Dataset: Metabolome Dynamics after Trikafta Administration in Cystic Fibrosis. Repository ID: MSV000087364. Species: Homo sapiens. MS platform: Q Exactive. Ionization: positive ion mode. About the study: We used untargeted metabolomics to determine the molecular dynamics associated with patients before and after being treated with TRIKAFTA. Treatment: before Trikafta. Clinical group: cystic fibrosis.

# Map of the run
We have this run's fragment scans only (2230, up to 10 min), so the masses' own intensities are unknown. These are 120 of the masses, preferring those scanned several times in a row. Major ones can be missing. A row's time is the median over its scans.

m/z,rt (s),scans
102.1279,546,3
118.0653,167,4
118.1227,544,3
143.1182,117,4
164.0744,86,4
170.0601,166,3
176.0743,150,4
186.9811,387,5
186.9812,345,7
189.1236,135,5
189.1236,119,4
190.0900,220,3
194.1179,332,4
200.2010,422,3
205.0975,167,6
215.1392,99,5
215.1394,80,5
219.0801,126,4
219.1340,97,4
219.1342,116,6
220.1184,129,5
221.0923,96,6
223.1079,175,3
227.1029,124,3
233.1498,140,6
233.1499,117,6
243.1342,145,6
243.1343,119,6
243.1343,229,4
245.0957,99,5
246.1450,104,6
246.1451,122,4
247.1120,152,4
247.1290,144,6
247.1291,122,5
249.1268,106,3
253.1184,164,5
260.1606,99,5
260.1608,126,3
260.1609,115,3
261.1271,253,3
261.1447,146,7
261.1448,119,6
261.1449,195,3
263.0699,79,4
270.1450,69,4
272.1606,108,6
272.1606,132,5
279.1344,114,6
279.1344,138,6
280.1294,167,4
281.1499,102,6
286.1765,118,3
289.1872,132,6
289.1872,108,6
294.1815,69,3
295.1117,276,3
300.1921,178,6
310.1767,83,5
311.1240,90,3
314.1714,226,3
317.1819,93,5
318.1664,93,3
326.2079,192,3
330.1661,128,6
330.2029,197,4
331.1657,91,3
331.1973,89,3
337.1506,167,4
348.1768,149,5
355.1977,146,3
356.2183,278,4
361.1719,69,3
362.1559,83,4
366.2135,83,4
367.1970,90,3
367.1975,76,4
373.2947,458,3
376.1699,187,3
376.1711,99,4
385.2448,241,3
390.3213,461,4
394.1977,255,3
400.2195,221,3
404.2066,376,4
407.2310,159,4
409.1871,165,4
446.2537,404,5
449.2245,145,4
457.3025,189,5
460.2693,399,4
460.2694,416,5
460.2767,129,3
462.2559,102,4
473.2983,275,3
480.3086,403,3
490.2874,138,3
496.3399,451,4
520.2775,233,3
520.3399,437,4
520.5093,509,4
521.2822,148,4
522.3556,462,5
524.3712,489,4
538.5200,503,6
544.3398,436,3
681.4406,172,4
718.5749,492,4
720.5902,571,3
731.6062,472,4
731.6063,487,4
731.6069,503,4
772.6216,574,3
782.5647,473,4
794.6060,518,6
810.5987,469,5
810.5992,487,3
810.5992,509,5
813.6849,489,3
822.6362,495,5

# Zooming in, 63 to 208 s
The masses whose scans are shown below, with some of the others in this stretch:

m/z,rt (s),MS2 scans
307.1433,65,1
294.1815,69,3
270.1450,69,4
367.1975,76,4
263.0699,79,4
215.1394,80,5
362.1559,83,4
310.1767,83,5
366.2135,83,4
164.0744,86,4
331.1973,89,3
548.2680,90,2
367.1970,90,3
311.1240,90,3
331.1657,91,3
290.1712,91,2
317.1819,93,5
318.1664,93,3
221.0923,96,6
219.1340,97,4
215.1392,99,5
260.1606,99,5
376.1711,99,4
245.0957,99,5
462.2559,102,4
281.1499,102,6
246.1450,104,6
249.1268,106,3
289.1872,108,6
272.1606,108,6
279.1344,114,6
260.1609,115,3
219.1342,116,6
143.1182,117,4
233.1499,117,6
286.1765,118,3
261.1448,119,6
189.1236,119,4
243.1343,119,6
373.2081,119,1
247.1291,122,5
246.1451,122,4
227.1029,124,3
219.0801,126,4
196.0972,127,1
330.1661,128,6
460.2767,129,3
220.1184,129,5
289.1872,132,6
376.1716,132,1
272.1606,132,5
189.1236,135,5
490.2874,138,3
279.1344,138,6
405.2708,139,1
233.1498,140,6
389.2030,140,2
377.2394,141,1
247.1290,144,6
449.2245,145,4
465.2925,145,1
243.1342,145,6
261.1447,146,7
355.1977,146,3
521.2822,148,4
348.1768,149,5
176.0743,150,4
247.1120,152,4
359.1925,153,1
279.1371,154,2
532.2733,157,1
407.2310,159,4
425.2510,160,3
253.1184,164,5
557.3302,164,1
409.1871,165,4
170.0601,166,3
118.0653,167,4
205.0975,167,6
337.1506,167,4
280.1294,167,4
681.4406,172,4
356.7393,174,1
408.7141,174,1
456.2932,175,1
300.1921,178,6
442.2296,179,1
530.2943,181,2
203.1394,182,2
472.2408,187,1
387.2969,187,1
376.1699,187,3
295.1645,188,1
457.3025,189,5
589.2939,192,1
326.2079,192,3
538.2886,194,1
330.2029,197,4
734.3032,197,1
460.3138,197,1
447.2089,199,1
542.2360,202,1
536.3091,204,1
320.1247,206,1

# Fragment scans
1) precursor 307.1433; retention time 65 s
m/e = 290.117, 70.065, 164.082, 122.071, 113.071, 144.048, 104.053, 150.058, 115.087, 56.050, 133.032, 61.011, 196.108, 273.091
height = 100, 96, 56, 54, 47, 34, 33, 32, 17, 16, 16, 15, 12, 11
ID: C11H23N4O4S+; most likely C11H22N4O4S as [M+H]+. No structure assigned. Estimated probability 0.80. Likely class: Carboxylic acids and derivatives.
Annotated peaks:
- 56.050 = C3H6N+
- 61.011 = C2H5S+
- 70.065 = C4H8N+
- 104.053 = C4H10NS+
- 113.071 = C5H9N2O+ (loss of C6H14N2O3S)
- 115.087 = C5H11N2O+ (loss of C6H12N2O3S)
- 122.071 = C6H8N3+
- 133.032 = C5H9O2S+ (loss of C6H14N4O2)
- 144.048 = C6H10NOS+ (loss of C5H13N3O3)
- 150.058 = C5H12NO2S+ (loss of C6H11N3O2)
- 164.082 = C8H10N3O+
- 196.108 = C9H14N3O2+
- 290.117 = C11H20N3O4S+ (loss of NH3)

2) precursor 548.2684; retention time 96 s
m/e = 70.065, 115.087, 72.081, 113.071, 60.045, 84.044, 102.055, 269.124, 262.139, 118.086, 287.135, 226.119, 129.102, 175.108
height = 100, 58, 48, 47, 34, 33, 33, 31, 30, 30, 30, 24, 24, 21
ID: C21H38N7O10+; most likely C21H37N7O10 as [M+H]+. No structure assigned. Estimated probability 0.99. Likely class: Polypeptides.
Annotated peaks:
- 60.045 = C2H6NO+
- 70.065 = C4H8N+
- 72.081 = C4H10N+
- 84.044 = C4H6NO+
- 102.055 = C4H8NO2+
- 113.071 = C5H9N2O+
- 115.087 = C5H11N2O+
- 118.086 = C5H12NO2+
- 129.102 = C6H13N2O+
- 175.108 = C7H15N2O3+
- 226.119 = C10H16N3O3+
- 262.139 = C10H20N3O5+
Ranked candidates for C21H37N7O10 [M+H]+:
- CC(C)C(NC(=O)CNC(=O)C(CO)NC(=O)C(CCCNC(N)=O)NC(=O)C(N)CCC(=O)O)C(=O)O (in silico), p=0.12
- not listed, p=0.88

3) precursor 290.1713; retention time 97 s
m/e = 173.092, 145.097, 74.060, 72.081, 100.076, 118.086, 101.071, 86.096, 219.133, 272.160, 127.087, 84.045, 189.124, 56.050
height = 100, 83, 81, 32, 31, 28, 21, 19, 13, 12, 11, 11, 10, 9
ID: C12H24N3O5+; most likely C12H23N3O5 as [M+H]+. No structure assigned. Estimated probability 0.96. Likely class: Carboxylic acids and derivatives.
Annotated peaks:
- 56.050 = C3H6N+
- 72.081 = C4H10N+
- 74.060 = C3H8NO+
- 84.045 = C4H6NO+
- 86.096 = C5H12N+
- 100.076 = C5H10NO+ (loss of C7H14N2O4)
- 101.071 = C4H9N2O+ (loss of C8H15NO4)
- 118.086 = C5H12NO2+ (loss of C7H12N2O3)
- 127.087 = C6H11N2O+ (loss of C6H13NO4)
- 145.097 = C6H13N2O2+ (loss of C6H11NO3)
- 173.092 = C7H13N2O3+ (loss of C5H11NO2)
- 189.124 = C8H17N2O3+ (loss of C4H7NO2)
- 219.133 = C9H19N2O4+ (loss of C3H5NO)
- 272.160 = C12H22N3O4+ (loss of H2O)
Ranked candidates for C12H23N3O5 [M+H]+:
- Thr-Ala-Val, CC(NC(=O)C(N)C(C)O)C(=O)NC(C(=O)O)C(C)C, p=0.30
- Val-Ala-Thr, CC(NC(=O)C(N)C(C)C)C(=O)NC(C(=O)O)C(C)O, p=0.08
- not listed, p=0.62

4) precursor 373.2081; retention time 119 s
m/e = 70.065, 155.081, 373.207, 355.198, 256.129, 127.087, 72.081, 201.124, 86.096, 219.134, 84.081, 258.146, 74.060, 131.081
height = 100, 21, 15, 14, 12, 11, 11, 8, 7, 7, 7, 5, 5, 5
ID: C16H29N4O6+; most likely C16H28N4O6 as [M+H]+. No structure assigned. Estimated probability 0.97. Likely class: Polypeptides.
Annotated peaks:
- 70.065 = C4H8N+
- 72.081 = C4H10N+
- 74.060 = C3H8NO+
- 84.081 = C5H10N+
- 86.096 = C5H12N+
- 127.087 = C6H11N2O+
- 131.081 = C5H11N2O2+
- 155.081 = C7H11N2O2+
- 201.124 = C9H17N2O3+ (loss of C7H12N2O3)
- 219.134 = C9H19N2O4+ (loss of C7H10N2O2)
- 256.129 = C11H18N3O4+ (loss of C5H11NO2)
- 355.198 = C16H27N4O5+ (loss of H2O)
- 373.207 = C16H29N4O6+ precursor
Ranked candidates for C16H28N4O6 [M+H]+:
- CC(C)C(NC(=O)C(NC(=O)CNC(=O)C1CCCN1)C(C)O)C(=O)O (in silico), p=0.22
- not listed, p=0.78

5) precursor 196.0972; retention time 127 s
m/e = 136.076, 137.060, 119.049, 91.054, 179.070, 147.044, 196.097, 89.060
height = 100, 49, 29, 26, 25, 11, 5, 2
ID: [M+H]+ of Tyrosine methyl ester (C10H13NO3); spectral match. COC(=O)C(N)Cc1ccc(O)cc1.
Annotated peaks:
- 91.054 = C7H7+ benzyl/tropylium
- 119.049 = C8H7O+ (loss of C2H7NO2)
- 136.076 = C8H10NO+ tyrosine immonium
- 137.060 = C8H9O2+ (loss of C2H5NO)
- 147.044 = C9H7O2+
- 179.070 = C10H11O3+ (loss of NH3)
- 196.097 = C10H14NO3+ precursor

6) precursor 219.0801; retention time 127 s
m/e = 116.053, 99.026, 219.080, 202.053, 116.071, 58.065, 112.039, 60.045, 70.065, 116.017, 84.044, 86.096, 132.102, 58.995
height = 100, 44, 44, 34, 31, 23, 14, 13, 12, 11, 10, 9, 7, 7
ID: C8H15N2O3S+; most likely C8H14N2O3S as [M+H]+. No structure assigned. Estimated probability 0.98. Likely class: Carboxylic acids and derivatives.
Annotated peaks:
- 58.065 = C3H8N+ (loss of C5H7NO3S)
- 58.995 = C2H3S+ (loss of C6H12N2O3)
- 60.045 = C2H6NO+ (loss of C6H9NO2S)
- 70.065 = C4H8N+ (loss of C4H7NO3S)
- 84.044 = C4H6NO+ (loss of C4H9NO2S)
- 86.096 = C5H12N+ (loss of C3H3NO3S)
- 99.026 = C5H7S+ (loss of C3H8N2O3)
- 112.039 = C5H6NO2+ (loss of C3H9NOS)
- 116.017 = C4H6NOS+ (loss of C4H9NO2)
- 116.053 = C5H10NS+ (loss of C3H5NO3)
- 116.071 = C5H10NO2+ (loss of C3H5NOS)
- 132.102 = C6H14NO2+ (loss of C2HNOS)
- 202.053 = C8H12NO3S+ (loss of NH3)
- 219.080 = C8H15N2O3S+ precursor
Ranked candidates for C8H14N2O3S [M+H]+:
- CC1(C)NC(C(=O)NCC(=O)O)CS1 (in silico), p=0.11
- C=CCSCC(N)C(=O)NCC(=O)O (in silico), p=0.05
- not listed, p=0.84

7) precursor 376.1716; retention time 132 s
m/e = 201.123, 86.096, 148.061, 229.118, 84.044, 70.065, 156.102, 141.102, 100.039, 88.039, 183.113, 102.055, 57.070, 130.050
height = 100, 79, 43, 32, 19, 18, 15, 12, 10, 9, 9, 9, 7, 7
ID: C15H26N3O8+; most likely C15H25N3O8 as [M+H]+. No structure assigned. Estimated probability 0.97.
Annotated peaks:
- 57.070 = C4H9+
- 70.065 = C4H8N+
- 84.044 = C4H6NO+
- 86.096 = C5H12N+
- 88.039 = C3H6NO2+
- 100.039 = C4H6NO2+
- 102.055 = C4H8NO2+
- 130.050 = C5H8NO3+
- 141.102 = C7H13N2O+
- 148.061 = C5H10NO4+
- 156.102 = C8H14NO2+
- 183.113 = C9H15N2O2+ (loss of C6H11NO6)
- 201.123 = C9H17N2O3+ (loss of C6H9NO5)
- 229.118 = C10H17N2O4+ (loss of C5H9NO4)
Ranked candidates for C15H25N3O8 [M+H]+:
- Asp-Ile-Glu, CCC(C)C(NC(=O)C(N)CC(=O)O)C(=O)NC(CCC(=O)O)C(=O)O, p=0.07
- Asp-Leu-Glu, CC(C)CC(NC(=O)C(N)CC(=O)O)C(=O)NC(CCC(=O)O)C(=O)O, p=0.05
- not listed, p=0.88

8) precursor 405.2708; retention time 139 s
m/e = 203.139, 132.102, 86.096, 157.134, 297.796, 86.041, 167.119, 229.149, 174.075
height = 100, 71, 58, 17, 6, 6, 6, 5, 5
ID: The ion is C18H37N4O6+. Estimated probability 0.99.
Annotated peaks:
- 86.096 = C5H12N+
- 132.102 = C6H14NO2+
- 157.134 = C8H17N2O+
- 203.139 = C9H19N2O3+

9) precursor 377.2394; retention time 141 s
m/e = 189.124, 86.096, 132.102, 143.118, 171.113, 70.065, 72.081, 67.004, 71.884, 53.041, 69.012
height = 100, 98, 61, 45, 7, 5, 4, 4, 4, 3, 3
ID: The ion is C16H33N4O6+. Estimated probability 0.98. Likely class: Carboxylic acids and derivatives.
Annotated peaks:
- 70.065 = C4H8N+
- 86.096 = C5H12N+
- 132.102 = C6H14NO2+
- 143.118 = C7H15N2O+
- 171.113 = C8H15N2O2+
- 189.124 = C8H17N2O3+ (loss of C8H16N2O3)

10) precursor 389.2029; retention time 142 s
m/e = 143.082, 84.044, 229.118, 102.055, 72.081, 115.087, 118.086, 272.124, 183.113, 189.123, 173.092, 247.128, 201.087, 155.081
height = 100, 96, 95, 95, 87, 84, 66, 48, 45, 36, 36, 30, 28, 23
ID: C16H29N4O7+; most likely C16H28N4O7 as [M+H]+. No structure assigned. Estimated probability 1.00. Likely class: Polypeptides.
Annotated peaks:
- 72.081 = C4H10N+
- 84.044 = C4H6NO+
- 102.055 = C4H8NO2+
- 115.087 = C5H11N2O+
- 118.086 = C5H12NO2+
- 143.082 = C6H11N2O2+
- 155.081 = C7H11N2O2+
- 173.092 = C7H13N2O3+
- 183.113 = C9H15N2O2+
- 189.123 = C8H17N2O3+
- 201.087 = C8H13N2O4+ (loss of C8H16N2O3)
- 229.118 = C10H17N2O4+ (loss of C6H12N2O3)
- 247.128 = C10H19N2O5+ (loss of C6H10N2O2)
- 272.124 = C11H18N3O5+ (loss of C5H11NO2)
Ranked candidates for C16H28N4O7 [M+H]+:
- CC(N)C(=O)NC(C)C(=O)NC(CCC(=O)O)C(=O)NC(C(=O)O)C(C)C (in silico), p=0.14
- not listed, p=0.86

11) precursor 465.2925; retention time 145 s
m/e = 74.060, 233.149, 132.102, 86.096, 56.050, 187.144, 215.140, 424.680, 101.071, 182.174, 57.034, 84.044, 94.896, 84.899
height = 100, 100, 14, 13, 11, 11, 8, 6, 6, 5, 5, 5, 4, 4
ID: The ion is C20H41N4O8+. Estimated probability 0.99. Likely class: Carboxylic acids and derivatives.
Annotated peaks:
- 56.050 = C3H6N+
- 57.034 = C3H5O+
- 74.060 = C3H8NO+
- 84.044 = C4H6NO+
- 86.096 = C5H12N+
- 101.071 = C4H9N2O+
- 132.102 = C6H14NO2+
- 187.144 = C9H19N2O2+
- 215.140 = C10H19N2O3+
- 233.149 = C10H21N2O4+

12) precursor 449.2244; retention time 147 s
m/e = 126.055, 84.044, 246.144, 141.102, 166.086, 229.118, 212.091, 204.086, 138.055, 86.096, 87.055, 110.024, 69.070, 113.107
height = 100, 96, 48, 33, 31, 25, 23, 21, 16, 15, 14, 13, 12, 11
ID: C18H33N4O9+; most likely C18H32N4O9 as [M+H]+. No structure assigned. Estimated probability 0.98.
Annotated peaks:
- 69.070 = C5H9+
- 84.044 = C4H6NO+
- 86.096 = C5H12N+
- 87.055 = C3H7N2O+
- 110.024 = C5H4NO2+
- 113.107 = C6H13N2+
- 126.055 = C6H8NO2+
- 138.055 = C7H8NO2+
- 141.102 = C7H13N2O+
- 166.086 = C9H12NO2+
- 204.086 = C8H14NO5+
- 229.118 = C10H17N2O4+
- 246.144 = C10H20N3O4+
Ranked candidates for C18H32N4O9 [M+H]+:
- CCC(C)C(NC(=O)C(N)CC(=O)NC1OC(CO)C(O)C(O)C1NC(C)=O)C(=O)O (in silico), p=0.09
- CC(=O)NC1C(NC(=O)CC(N)C(=O)NC(CC(C)C)C(=O)O)OC(CO)C(O)C1O (in silico), p=0.03
- not listed, p=0.88

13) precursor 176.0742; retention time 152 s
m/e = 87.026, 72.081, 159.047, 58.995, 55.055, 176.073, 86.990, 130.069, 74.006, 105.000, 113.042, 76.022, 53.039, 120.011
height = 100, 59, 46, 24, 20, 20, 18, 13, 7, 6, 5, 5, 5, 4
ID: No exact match. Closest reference: S-allyl-L-cysteine, C=CCSCC(N)C(=O)O ([M+H]+ 162.0583), shifted by +14.0157 (+CH2). So [M+H]+ of C7H13NO2S. The scaffold is a hypothesis.
Annotated peaks:
- 55.055 = C4H7+ (loss of C3H7NO2S)
- 58.995 = C2H3S+ (loss of C5H11NO2)
- 74.006 = C2H4NS+ (loss of C5H10O2)
- 86.990 = C3H3OS+ (loss of C4H11NO)
- 87.026 = C4H7S+ (loss of C3H7NO2)
- 113.042 = C6H9S+ (loss of CH5NO2)
- 120.011 = C3H6NO2S+ (loss of C4H8)
- 130.069 = C6H12NS+ (loss of CH2O2)
- 159.047 = C7H11O2S+ (loss of NH3)
- 176.073 = C7H14NO2S+ precursor

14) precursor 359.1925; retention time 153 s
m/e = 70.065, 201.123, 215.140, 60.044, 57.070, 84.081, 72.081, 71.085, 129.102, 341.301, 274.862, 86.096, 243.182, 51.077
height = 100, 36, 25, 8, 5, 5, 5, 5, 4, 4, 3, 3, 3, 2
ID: C15H27N4O6+; most likely C15H26N4O6 as [M+H]+. No structure assigned. Estimated probability 0.97.
Annotated peaks:
- 57.070 = C4H9+
- 60.044 = C2H6NO+
- 70.065 = C4H8N+
- 71.085 = C5H11+
- 72.081 = C4H10N+
- 84.081 = C5H10N+
- 129.102 = C6H13N2O+
- 201.123 = C9H17N2O3+ (loss of C6H10N2O3)
- 215.140 = C10H19N2O3+ (loss of C5H8N2O3)

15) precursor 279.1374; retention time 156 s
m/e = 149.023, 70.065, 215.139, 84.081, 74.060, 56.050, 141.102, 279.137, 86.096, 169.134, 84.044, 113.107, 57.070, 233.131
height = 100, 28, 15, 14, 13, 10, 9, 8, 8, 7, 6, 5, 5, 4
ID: C11H23N2O4S+; most likely C11H22N2O4S as [M+H]+. No structure assigned. Estimated probability 0.96. Likely class: Carboxylic acids and derivatives.
Annotated peaks:
- 56.050 = C3H6N+
- 57.070 = C4H9+
- 70.065 = C4H8N+
- 74.060 = C3H8NO+
- 84.044 = C4H6NO+ (loss of C7H17NO3S)
- 84.081 = C5H10N+ (loss of C6H13NO4S)
- 86.096 = C5H12N+ (loss of C6H11NO4S)
- 113.107 = C6H13N2+ (loss of C5H10O4S)
- 141.102 = C7H13N2O+ (loss of C4H10O3S)
- 149.023 = C8H5O3+
- 169.134 = C9H17N2O+ (loss of C2H6O3S)
- 215.139 = C10H19N2O3+ (loss of CH4OS)
- 233.131 = C10H21N2O2S+ (loss of CH2O2)
- 279.137 = C11H23N2O4S+ precursor
Ranked candidates for C11H22N2O4S [M+H]+:
- CCC(C)C(NC(=O)C(N)CCS(C)=O)C(=O)O (in silico), p=0.06
- CC(C)CC(NC(=O)C(N)CCS(C)=O)C(=O)O (in silico), p=0.05
- Ile-Met(O), CCC(C)C(N)C(=O)NC(CC[S+](C)[O-])C(=O)O, p=0.03
- not listed, p=0.86

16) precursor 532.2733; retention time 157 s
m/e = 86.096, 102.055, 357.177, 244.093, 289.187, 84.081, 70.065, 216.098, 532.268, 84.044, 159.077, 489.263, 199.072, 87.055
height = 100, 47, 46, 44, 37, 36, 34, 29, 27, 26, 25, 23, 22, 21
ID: C21H38N7O9+; most likely C21H37N7O9 as [M+H]+. No structure assigned. Estimated probability 0.99. Likely class: Polypeptides.
Annotated peaks:
- 70.065 = C4H8N+
- 84.044 = C4H6NO+
- 84.081 = C5H10N+
- 86.096 = C5H12N+
- 87.055 = C3H7N2O+
- 102.055 = C4H8NO2+
- 159.077 = C6H11N2O3+
- 199.072 = C8H11N2O4+
- 216.098 = C8H14N3O4+
- 244.093 = C9H14N3O5+
- 289.187 = C12H25N4O4+
- 357.177 = C15H25N4O6+ (loss of C6H13N3O3)
- 532.268 = C21H38N7O9+ precursor

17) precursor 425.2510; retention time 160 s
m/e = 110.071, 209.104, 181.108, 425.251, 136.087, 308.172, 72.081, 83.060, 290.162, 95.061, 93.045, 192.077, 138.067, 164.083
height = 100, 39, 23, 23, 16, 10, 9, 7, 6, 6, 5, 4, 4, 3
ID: C19H33N6O5+; most likely C19H32N6O5 as [M+H]+. No structure assigned. Estimated probability 0.98. Likely class: Polypeptides.
Annotated peaks:
- 72.081 = C4H10N+
- 83.060 = C4H7N2+
- 93.045 = C5H5N2+
- 95.061 = C5H7N2+
- 110.071 = C5H8N3+
- 136.087 = C7H10N3+
- 181.108 = C8H13N4O+
- 209.104 = C9H13N4O2+
- 290.162 = C14H20N5O2+ (loss of C5H13NO3)
- 308.172 = C14H22N5O3+ (loss of C5H11NO2)
- 425.251 = C19H33N6O5+ precursor
Ranked candidates for C19H32N6O5 [M+H]+:
- CC(NC(=O)C(N)Cc1cnc[nH]1)C(=O)NC(C(=O)NC(C(=O)O)C(C)C)C(C)C (in silico), p=0.21
- not listed, p=0.79

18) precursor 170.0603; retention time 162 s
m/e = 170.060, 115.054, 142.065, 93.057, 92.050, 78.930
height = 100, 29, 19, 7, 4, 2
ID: The ion is C11H8NO+. Estimated probability 1.00.
Annotated peaks:
- 115.054 = C9H7+ (loss of C2HNO)
- 142.065 = C10H8N+ (loss of CO)
- 170.060 = C11H8NO+ precursor

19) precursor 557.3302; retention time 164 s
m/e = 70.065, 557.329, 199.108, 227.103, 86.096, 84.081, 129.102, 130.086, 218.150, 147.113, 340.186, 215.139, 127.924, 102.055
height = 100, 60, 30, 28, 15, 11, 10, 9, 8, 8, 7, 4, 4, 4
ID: C25H45N6O8+; most likely C25H44N6O8 as [M+H]+. No structure assigned. Estimated probability 1.00. Likely class: Polypeptides.
Annotated peaks:
- 70.065 = C4H8N+
- 84.081 = C5H10N+
- 86.096 = C5H12N+
- 129.102 = C6H13N2O+
- 130.086 = C6H12NO2+
- 147.113 = C6H15N2O2+
- 199.108 = C9H15N2O3+
- 218.150 = C9H20N3O3+
- 227.103 = C10H15N2O4+
- 557.329 = C25H45N6O8+ precursor

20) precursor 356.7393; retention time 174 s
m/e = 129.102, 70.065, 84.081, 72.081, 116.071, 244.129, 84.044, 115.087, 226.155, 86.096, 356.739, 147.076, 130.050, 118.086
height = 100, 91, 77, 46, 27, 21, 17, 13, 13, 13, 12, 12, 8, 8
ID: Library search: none. No formula scored well. Fragments with one fitting formula: 147.076 C5H11N2O3+, 130.050 C5H8NO3+, 129.102 C6H13N2O+, 118.086 C5H12NO2+, 116.071 C5H10NO2+, 115.087 C5H11N2O+, 86.096 C5H12N+, 84.081 C5H10N+, 84.044 C4H6NO+, 72.081 C4H10N+, 70.065 C4H8N+. Often a marker: 84.081 (lysine or pipecolate immonium), 84.044 (glutamate or glutamine fragment), 70.065 (proline immonium); isomers are possible.

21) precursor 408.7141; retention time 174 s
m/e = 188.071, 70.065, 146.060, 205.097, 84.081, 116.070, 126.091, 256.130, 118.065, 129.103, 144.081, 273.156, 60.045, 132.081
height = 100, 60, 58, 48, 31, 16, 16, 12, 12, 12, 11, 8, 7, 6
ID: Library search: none. No formula scored well. Fragments with one fitting formula: 144.081 C10H10N+, 132.081 C9H10N+, 129.103 C6H13N2O+, 126.091 C7H12NO+, 118.065 C8H8N+, 116.070 C5H10NO2+, 84.081 C5H10N+, 70.065 C4H8N+, 60.045 C2H6NO+. Often a marker: 84.081 (lysine or pipecolate immonium), 70.065 (proline immonium); isomers are possible.

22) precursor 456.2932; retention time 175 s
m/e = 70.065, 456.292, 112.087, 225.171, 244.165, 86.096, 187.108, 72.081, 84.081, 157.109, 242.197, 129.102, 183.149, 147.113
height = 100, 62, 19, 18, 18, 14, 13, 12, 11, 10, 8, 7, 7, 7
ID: The ion is C20H38N7O5+. Estimated probability 0.95.
Annotated peaks:
- 70.065 = C4H8N+
- 72.081 = C4H10N+
- 84.081 = C5H10N+
- 86.096 = C5H12N+
- 112.087 = C5H10N3+
- 129.102 = C6H13N2O+
- 147.113 = C6H15N2O2+
- 157.109 = C6H13N4O+
- 183.149 = C10H19N2O+
- 187.108 = C8H15N2O3+
- 225.171 = C11H21N4O+
- 242.197 = C11H24N5O+
- 244.165 = C11H22N3O3+
- 456.292 = C20H38N7O5+ precursor

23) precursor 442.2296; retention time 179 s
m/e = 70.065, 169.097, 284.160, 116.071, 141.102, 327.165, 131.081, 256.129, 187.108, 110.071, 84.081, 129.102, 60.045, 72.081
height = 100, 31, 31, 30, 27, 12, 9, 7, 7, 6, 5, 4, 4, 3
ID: C19H32N5O7+; most likely C19H31N5O7 as [M+H]+. No structure assigned. Estimated probability 0.99. Likely class: Polypeptides.
Annotated peaks:
- 70.065 = C4H8N+
- 84.081 = C5H10N+
- 110.071 = C5H8N3+
- 116.071 = C5H10NO2+
- 129.102 = C6H13N2O+
- 131.081 = C5H11N2O2+
- 141.102 = C7H13N2O+
- 169.097 = C8H13N2O2+
- 187.108 = C8H15N2O3+
- 256.129 = C11H18N3O4+ (loss of C8H14N2O3)
- 284.160 = C13H22N3O4+ (loss of C6H10N2O3)
- 327.165 = C14H23N4O5+ (loss of C5H9NO2)
Ranked candidates for C19H31N5O7 [M+H]+:
- CC(NC(=O)C1CCCN1C(=O)C(C)NC(=O)C(N)CO)C(=O)N1CCCC1C(=O)O (in silico), p=0.18
- not listed, p=0.82

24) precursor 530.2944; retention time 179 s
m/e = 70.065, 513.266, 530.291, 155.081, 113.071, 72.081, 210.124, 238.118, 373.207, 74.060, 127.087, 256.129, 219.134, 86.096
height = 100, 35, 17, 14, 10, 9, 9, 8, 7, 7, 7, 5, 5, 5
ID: C22H40N7O8+; most likely C22H39N7O8 as [M+H]+. No structure assigned. Estimated probability 0.71.
Annotated peaks:
- 70.065 = C4H8N+
- 72.081 = C4H10N+
- 74.060 = C3H8NO+
- 86.096 = C5H12N+
- 113.071 = C5H9N2O+
- 127.087 = C6H11N2O+
- 155.081 = C7H11N2O2+
- 210.124 = C10H16N3O2+
- 219.134 = C9H19N2O4+
- 238.118 = C11H16N3O3+
- 256.129 = C11H18N3O4+
- 373.207 = C16H29N4O6+ (loss of C6H11N3O2)
- 513.266 = C22H37N6O8+ (loss of NH3)
- 530.291 = C22H40N7O8+ precursor

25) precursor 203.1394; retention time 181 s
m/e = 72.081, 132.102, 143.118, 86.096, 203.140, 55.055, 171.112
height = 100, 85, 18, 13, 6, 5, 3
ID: The ion is C9H19N2O3+. Estimated probability 1.00.
Annotated peaks:
- 55.055 = C4H7+ (loss of C5H12N2O3)
- 72.081 = C4H10N+ (loss of C5H9NO3)
- 86.096 = C5H12N+ (loss of C4H7NO3)
- 132.102 = C6H14NO2+ (loss of C3H5NO)
- 143.118 = C7H15N2O+ (loss of C2H4O2)
- 203.140 = C9H19N2O3+ precursor

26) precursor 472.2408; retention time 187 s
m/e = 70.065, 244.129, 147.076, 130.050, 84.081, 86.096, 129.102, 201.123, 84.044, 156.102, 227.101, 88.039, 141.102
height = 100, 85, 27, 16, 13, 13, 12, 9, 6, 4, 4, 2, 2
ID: The ion is C20H34N5O8+. Estimated probability 0.95.
Annotated peaks:
- 70.065 = C4H8N+
- 84.044 = C4H6NO+
- 84.081 = C5H10N+
- 86.096 = C5H12N+
- 129.102 = C6H13N2O+
- 130.050 = C5H8NO3+
- 147.076 = C5H11N2O3+
- 201.123 = C9H17N2O3+
- 244.129 = C10H18N3O4+

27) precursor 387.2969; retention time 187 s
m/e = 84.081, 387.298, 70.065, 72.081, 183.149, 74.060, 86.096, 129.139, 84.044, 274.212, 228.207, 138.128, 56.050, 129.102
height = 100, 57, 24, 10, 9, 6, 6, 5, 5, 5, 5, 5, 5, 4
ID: C19H39N4O4+; most likely C19H38N4O4 as [M+H]+. No structure assigned. Estimated probability 0.86.
Annotated peaks:
- 56.050 = C3H6N+
- 70.065 = C4H8N+
- 72.081 = C4H10N+
- 74.060 = C3H8NO+
- 84.044 = C4H6NO+
- 84.081 = C5H10N+
- 86.096 = C5H12N+
- 129.102 = C6H13N2O+
- 129.139 = C7H17N2+
- 138.128 = C9H16N+
- 183.149 = C10H19N2O+
- 228.207 = C12H26N3O+ (loss of C7H13NO3)
- 274.212 = C13H28N3O3+ (loss of C6H11NO)
- 387.298 = C19H39N4O4+ precursor
Ranked candidates for C19H38N4O4 [M+H]+:
- CCC(C)C(NC(=O)C(NC(=O)C(N)CCCCN(C)C)C(C)C)C(=O)O (in silico), p=0.05
- CC(C)CC(NC(=O)C(NC(=O)C(N)CCCCN(C)C)C(C)C)C(=O)O (in silico), p=0.05
- not listed, p=0.90

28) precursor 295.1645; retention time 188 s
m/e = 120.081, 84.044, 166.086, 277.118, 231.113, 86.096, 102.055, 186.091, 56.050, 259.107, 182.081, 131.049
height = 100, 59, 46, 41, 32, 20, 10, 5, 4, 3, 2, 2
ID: C15H23N2O4+; most likely C15H22N2O4 as [M+H]+. No structure assigned. Estimated probability 0.97. Likely class: Carboxylic acids and derivatives.
Annotated peaks:
- 84.044 = C4H6NO+
- 86.096 = C5H12N+
- 102.055 = C4H8NO2+ (loss of C11H15NO2)
- 120.081 = C8H10N+ (loss of C7H13NO4)
- 166.086 = C9H12NO2+ (loss of C6H11NO2)
- 186.091 = C12H12NO+
- 231.113 = C13H15N2O2+

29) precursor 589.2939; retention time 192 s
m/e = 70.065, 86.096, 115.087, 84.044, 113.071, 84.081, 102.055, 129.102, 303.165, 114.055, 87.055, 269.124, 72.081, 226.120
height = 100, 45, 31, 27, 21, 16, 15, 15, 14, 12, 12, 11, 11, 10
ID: C23H41N8O10+; most likely C23H40N8O10 as [M+H]+. No structure assigned. Estimated probability 0.98.
Annotated peaks:
- 70.065 = C4H8N+
- 72.081 = C4H10N+
- 84.044 = C4H6NO+
- 84.081 = C5H10N+
- 86.096 = C5H12N+
- 87.055 = C3H7N2O+
- 102.055 = C4H8NO2+
- 113.071 = C5H9N2O+
- 114.055 = C5H8NO2+
- 115.087 = C5H11N2O+
- 129.102 = C6H13N2O+
- 226.120 = C10H16N3O3+
- 303.165 = C12H23N4O5+

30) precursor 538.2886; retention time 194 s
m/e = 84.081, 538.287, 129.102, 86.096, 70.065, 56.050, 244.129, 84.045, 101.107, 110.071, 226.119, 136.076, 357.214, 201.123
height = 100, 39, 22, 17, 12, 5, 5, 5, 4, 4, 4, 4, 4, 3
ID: C25H40N5O8+; most likely C25H39N5O8 as [M+H]+. No structure assigned. Estimated probability 1.00. Likely class: Polypeptides.
Annotated peaks:
- 56.050 = C3H6N+
- 70.065 = C4H8N+
- 84.045 = C4H6NO+
- 84.081 = C5H10N+
- 86.096 = C5H12N+
- 101.107 = C5H13N2+
- 110.071 = C5H8N3+
- 129.102 = C6H13N2O+
- 244.129 = C10H18N3O4+
- 538.287 = C25H40N5O8+ precursor
Ranked candidates for C25H39N5O8 [M+H]+:
- CC(C)CC(NC(=O)C(CC(=O)O)NC(=O)C(N)CCCCN)C(=O)NC(Cc1ccc(O)cc1)C(=O)O (in silico), p=0.17
- CCC(C)C(NC(=O)C(CC(=O)O)NC(=O)C(N)CCCCN)C(=O)NC(Cc1ccc(O)cc1)C(=O)O (in silico), p=0.04
- not listed, p=0.79

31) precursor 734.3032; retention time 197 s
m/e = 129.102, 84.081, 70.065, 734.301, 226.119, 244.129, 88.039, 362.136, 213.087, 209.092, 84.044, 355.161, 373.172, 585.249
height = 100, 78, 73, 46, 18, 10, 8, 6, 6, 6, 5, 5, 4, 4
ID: C29H48N7O13S+; most likely C29H47N7O13S as [M+H]+. No structure assigned. Estimated probability 0.91. Likely class: Polypeptides.
Annotated peaks:
- 70.065 = C4H8N+
- 84.044 = C4H6NO+
- 84.081 = C5H10N+
- 88.039 = C3H6NO2+
- 129.102 = C6H13N2O+
- 209.092 = C10H13N2O3+
- 213.087 = C9H13N2O4+
- 226.119 = C10H16N3O3+
- 244.129 = C10H18N3O4+
- 734.301 = C29H48N7O13S+ precursor
Ranked candidates for C29H47N7O13S [M+H]+:
- CSCCC(NC(=O)C(CC(=O)O)NC(=O)C1CCCN1C(=O)C(CCC(=O)O)NC(=O)C(CCCCN)NC(=O)C(N)CC(=O)O)C(=O)O (in silico), p=0.10
- CSCCC(NC(=O)C(CC(=O)O)NC(=O)C1CCCN1C(=O)C(CCC(=O)O)NC(=O)C(CC(=O)O)NC(=O)C(N)CCCCN)C(=O)O (in silico), p=0.04
- not listed, p=0.86

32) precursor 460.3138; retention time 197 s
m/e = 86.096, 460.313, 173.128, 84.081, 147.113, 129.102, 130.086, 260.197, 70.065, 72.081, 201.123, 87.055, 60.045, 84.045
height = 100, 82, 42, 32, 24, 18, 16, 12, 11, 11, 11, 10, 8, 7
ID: C21H42N5O6+; most likely C21H41N5O6 as [M+H]+. No structure assigned. Estimated probability 0.98. Likely class: Polypeptides.
Annotated peaks:
- 60.045 = C2H6NO+
- 70.065 = C4H8N+
- 72.081 = C4H10N+
- 84.045 = C4H6NO+
- 84.081 = C5H10N+
- 86.096 = C5H12N+
- 87.055 = C3H7N2O+
- 129.102 = C6H13N2O+
- 130.086 = C6H12NO2+
- 147.113 = C6H15N2O2+
- 173.128 = C8H17N2O2+
- 201.123 = C9H17N2O3+
- 260.197 = C12H26N3O3+
- 460.313 = C21H42N5O6+ precursor

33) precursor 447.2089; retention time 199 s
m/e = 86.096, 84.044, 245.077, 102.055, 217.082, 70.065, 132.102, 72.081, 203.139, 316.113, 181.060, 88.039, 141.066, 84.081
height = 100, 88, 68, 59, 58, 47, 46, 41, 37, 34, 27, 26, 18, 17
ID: C18H31N4O9+; most likely C18H30N4O9 as [M+H]+. No structure assigned. Estimated probability 1.00. Likely class: Polypeptides.
Annotated peaks:
- 70.065 = C4H8N+
- 72.081 = C4H10N+
- 84.044 = C4H6NO+
- 84.081 = C5H10N+
- 86.096 = C5H12N+
- 88.039 = C3H6NO2+
- 102.055 = C4H8NO2+
- 132.102 = C6H14NO2+
- 141.066 = C6H9N2O2+
- 181.060 = C8H9N2O3+
- 203.139 = C9H19N2O3+
- 217.082 = C8H13N2O5+
- 245.077 = C9H13N2O6+
- 316.113 = C12H18N3O7+ (loss of C6H13NO2)

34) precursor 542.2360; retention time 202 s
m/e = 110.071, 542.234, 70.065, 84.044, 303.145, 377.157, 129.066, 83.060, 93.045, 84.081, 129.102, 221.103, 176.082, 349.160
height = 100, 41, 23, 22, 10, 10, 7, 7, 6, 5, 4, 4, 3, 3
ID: C25H32N7O7+; most likely C25H31N7O7 as [M+H]+. No structure assigned. Estimated probability 0.89.
Annotated peaks:
- 70.065 = C4H8N+
- 83.060 = C4H7N2+
- 84.044 = C4H6NO+
- 84.081 = C5H10N+
- 93.045 = C5H5N2+
- 110.071 = C5H8N3+
- 129.066 = C5H9N2O2+
- 129.102 = C6H13N2O+
- 377.157 = C16H21N6O5+ (loss of C9H11NO2)
- 542.234 = C25H32N7O7+ precursor
Ranked candidates for C25H31N7O7 [M+H]+:
- NC(=O)CCC(NC(=O)C1CCC(=O)N1)C(=O)NC(Cc1cnc[nH]1)C(=O)NC(Cc1ccccc1)C(=O)O (in silico), p=0.22
- not listed, p=0.78

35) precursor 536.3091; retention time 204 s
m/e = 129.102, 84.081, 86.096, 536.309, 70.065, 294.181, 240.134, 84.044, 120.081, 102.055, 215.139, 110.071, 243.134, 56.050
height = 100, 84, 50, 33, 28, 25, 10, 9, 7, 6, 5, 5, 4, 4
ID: C26H42N5O7+; most likely C26H41N5O7 as [M+H]+. No structure assigned. Estimated probability 0.97.
Annotated peaks:
- 56.050 = C3H6N+
- 70.065 = C4H8N+
- 84.044 = C4H6NO+
- 84.081 = C5H10N+
- 86.096 = C5H12N+
- 102.055 = C4H8NO2+
- 110.071 = C5H8N3+
- 120.081 = C8H10N+
- 129.102 = C6H13N2O+
- 215.139 = C10H19N2O3+
- 240.134 = C11H18N3O3+
- 243.134 = C11H19N2O4+
- 294.181 = C15H24N3O3+
- 536.309 = C26H42N5O7+ precursor
Ranked candidates for C26H41N5O7 [M+H]+:
- CCC(C)C(N)C(=O)NC(CCC(=O)O)C(=O)NC(CCCCN)C(=O)NC(Cc1ccccc1)C(=O)O (in silico), p=0.20
- not listed, p=0.80

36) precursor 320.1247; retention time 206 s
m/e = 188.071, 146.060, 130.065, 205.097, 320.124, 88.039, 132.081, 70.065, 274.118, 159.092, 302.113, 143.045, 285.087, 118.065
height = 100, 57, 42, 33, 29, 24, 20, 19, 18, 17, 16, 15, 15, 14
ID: [M+H]+ of C15H17N3O5; a weak lead is aspartyltryptophan, NC(CC(=O)O)C(=O)NC(Cc1c[nH]c2ccccc12)C(=O)O or something close to it. Estimated probability 0.53. Likely class: Carboxylic acids and derivatives.
Annotated peaks:
- 70.065 = C4H8N+
- 88.039 = C3H6NO2+
- 118.065 = C8H8N+
- 130.065 = C9H8N+ (loss of C6H10N2O5)
- 132.081 = C9H10N+ (loss of C6H8N2O5)
- 143.045 = C5H7N2O3+ (loss of C10H11NO2)
- 146.060 = C9H8NO+ (loss of C6H10N2O4)
- 159.092 = C10H11N2+ (loss of C5H7NO5)
- 188.071 = C11H10NO2+ (loss of C4H8N2O3)
- 205.097 = C11H13N2O2+ (loss of C4H5NO3)
- 274.118 = C14H16N3O3+ (loss of CH2O2)
- 285.087 = C15H13N2O4+ (loss of H2O + NH3)
- 302.113 = C15H16N3O4+ (loss of H2O)
- 320.124 = C15H18N3O5+ precursor

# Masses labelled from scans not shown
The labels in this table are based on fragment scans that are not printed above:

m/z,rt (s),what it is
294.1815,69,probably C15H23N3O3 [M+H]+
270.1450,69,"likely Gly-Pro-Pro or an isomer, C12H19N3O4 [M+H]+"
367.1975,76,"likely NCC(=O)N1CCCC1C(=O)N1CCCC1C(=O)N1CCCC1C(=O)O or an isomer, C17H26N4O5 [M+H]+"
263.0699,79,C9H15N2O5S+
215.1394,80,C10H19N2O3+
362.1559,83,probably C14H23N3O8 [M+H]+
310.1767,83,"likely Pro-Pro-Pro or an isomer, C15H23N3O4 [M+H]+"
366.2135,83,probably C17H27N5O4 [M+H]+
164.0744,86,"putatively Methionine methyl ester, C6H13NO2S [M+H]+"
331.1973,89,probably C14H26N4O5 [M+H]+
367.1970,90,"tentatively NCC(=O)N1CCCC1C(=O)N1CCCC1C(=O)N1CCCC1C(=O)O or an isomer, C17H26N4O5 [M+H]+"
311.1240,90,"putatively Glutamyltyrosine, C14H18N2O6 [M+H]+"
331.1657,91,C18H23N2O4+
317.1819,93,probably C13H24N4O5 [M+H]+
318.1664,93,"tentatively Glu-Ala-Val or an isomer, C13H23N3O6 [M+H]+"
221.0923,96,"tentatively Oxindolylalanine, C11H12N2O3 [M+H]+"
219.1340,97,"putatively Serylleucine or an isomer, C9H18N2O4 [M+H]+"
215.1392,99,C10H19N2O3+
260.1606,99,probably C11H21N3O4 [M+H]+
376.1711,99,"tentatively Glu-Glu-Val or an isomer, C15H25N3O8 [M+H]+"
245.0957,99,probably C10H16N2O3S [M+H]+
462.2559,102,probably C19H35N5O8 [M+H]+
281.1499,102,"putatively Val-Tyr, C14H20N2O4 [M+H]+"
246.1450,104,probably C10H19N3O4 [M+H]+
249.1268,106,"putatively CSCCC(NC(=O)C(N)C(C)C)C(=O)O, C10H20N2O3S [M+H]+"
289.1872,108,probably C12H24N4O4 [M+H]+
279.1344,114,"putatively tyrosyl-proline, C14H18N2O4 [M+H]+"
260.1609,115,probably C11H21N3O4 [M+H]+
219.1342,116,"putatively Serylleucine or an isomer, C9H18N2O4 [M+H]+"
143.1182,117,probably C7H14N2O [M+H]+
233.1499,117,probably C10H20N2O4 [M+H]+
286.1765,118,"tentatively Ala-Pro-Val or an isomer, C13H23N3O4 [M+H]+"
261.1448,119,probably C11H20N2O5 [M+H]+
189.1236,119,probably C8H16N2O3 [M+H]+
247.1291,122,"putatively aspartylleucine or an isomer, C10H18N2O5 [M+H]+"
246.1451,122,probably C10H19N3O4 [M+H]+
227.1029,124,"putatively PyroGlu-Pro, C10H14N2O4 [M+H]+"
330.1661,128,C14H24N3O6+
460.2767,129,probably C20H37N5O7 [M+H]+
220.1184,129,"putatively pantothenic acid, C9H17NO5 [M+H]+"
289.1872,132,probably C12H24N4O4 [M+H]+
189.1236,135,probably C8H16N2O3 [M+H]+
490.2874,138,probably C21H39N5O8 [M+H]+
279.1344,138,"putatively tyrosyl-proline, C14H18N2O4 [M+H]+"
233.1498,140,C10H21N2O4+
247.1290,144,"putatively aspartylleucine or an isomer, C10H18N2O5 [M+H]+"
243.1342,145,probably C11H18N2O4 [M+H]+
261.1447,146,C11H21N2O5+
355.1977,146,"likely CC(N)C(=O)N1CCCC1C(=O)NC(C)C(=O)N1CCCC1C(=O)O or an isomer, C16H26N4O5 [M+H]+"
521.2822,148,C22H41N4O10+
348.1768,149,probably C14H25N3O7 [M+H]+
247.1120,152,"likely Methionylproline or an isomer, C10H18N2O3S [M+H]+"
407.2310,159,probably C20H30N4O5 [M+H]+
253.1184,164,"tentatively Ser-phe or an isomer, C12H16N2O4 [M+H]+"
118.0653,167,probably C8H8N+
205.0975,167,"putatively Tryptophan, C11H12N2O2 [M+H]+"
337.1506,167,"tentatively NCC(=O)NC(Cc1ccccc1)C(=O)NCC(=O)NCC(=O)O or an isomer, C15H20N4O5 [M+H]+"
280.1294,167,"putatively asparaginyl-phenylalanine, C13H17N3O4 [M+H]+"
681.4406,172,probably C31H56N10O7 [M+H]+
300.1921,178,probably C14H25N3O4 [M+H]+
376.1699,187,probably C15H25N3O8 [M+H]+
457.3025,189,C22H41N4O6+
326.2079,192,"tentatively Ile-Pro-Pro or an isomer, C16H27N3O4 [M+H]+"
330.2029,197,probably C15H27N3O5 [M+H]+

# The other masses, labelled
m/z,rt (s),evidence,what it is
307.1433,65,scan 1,probably C11H22N4O4S [M+H]+
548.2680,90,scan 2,probably C21H37N7O10 [M+H]+
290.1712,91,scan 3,probably C12H23N3O5 [M+H]+
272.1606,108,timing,probably [M+H-NH3]+ of the molecule that gives 289.1872 (C12H24N4O4)
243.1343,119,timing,probably [M+H-NH3]+ of the molecule that gives 260.1609 (C11H21N3O4)
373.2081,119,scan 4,probably C16H28N4O6 [M+H]+
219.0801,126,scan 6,probably C8H14N2O3S [M+H]+
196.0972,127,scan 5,"putatively Tyrosine methyl ester, C10H13NO3 [M+H]+"
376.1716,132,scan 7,probably C15H25N3O8 [M+H]+
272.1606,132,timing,probably [M+H-NH3]+ of the molecule that gives 289.1872 (C12H24N4O4)
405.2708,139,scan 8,C18H37N4O6+
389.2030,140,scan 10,probably C16H28N4O7 [M+H]+
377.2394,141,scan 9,C16H33N4O6+
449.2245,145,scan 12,probably C18H32N4O9 [M+H]+
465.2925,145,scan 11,C20H41N4O8+
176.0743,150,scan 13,probably C7H13NO2S [M+H]+
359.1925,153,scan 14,probably C15H26N4O6 [M+H]+
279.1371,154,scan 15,probably C11H22N2O4S [M+H]+
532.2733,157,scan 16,probably C21H37N7O9 [M+H]+
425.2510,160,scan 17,probably C19H32N6O5 [M+H]+
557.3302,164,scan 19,probably C25H44N6O8 [M+H]+
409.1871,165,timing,probably [2M+H]+ of the molecule that gives 205.0975 (putatively Tryptophan)
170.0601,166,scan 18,C11H8NO+
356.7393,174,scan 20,no label
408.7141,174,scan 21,no label
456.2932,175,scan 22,C20H38N7O5+
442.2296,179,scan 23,probably C19H31N5O7 [M+H]+
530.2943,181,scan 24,probably C22H39N7O8 [M+H]+
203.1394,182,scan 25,C9H19N2O3+
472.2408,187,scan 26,C20H34N5O8+
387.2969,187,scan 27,probably C19H38N4O4 [M+H]+
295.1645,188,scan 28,probably C15H22N2O4 [M+H]+
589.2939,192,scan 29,probably C23H40N8O10 [M+H]+
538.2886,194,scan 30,probably C25H39N5O8 [M+H]+
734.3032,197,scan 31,probably C29H47N7O13S [M+H]+
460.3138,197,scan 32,probably C21H41N5O6 [M+H]+
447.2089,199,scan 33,probably C18H30N4O9 [M+H]+
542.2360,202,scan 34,probably C25H31N7O7 [M+H]+
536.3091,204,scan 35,probably C26H41N5O7 [M+H]+
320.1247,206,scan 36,"tentatively aspartyltryptophan or an isomer, C15H17N3O5 [M+H]+"

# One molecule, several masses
- At 108 s, 2 masses probably come from one molecule, C12H24N4O4: 289.1872 [M+H]+ and 272.1606 [M+H-NH3]+.
- At 115 s, 2 masses probably come from one molecule, C11H21N3O4: 260.1609 [M+H]+ and 243.1343 [M+H-NH3]+.
- At 132 s, 2 masses probably come from one molecule, C12H24N4O4: 289.1872 [M+H]+ and 272.1606 [M+H-NH3]+.
- At 167 s, 2 masses probably come from one molecule, putatively Tryptophan (C11H12N2O2): 205.0975 [M+H]+ and 409.1871 [2M+H]+.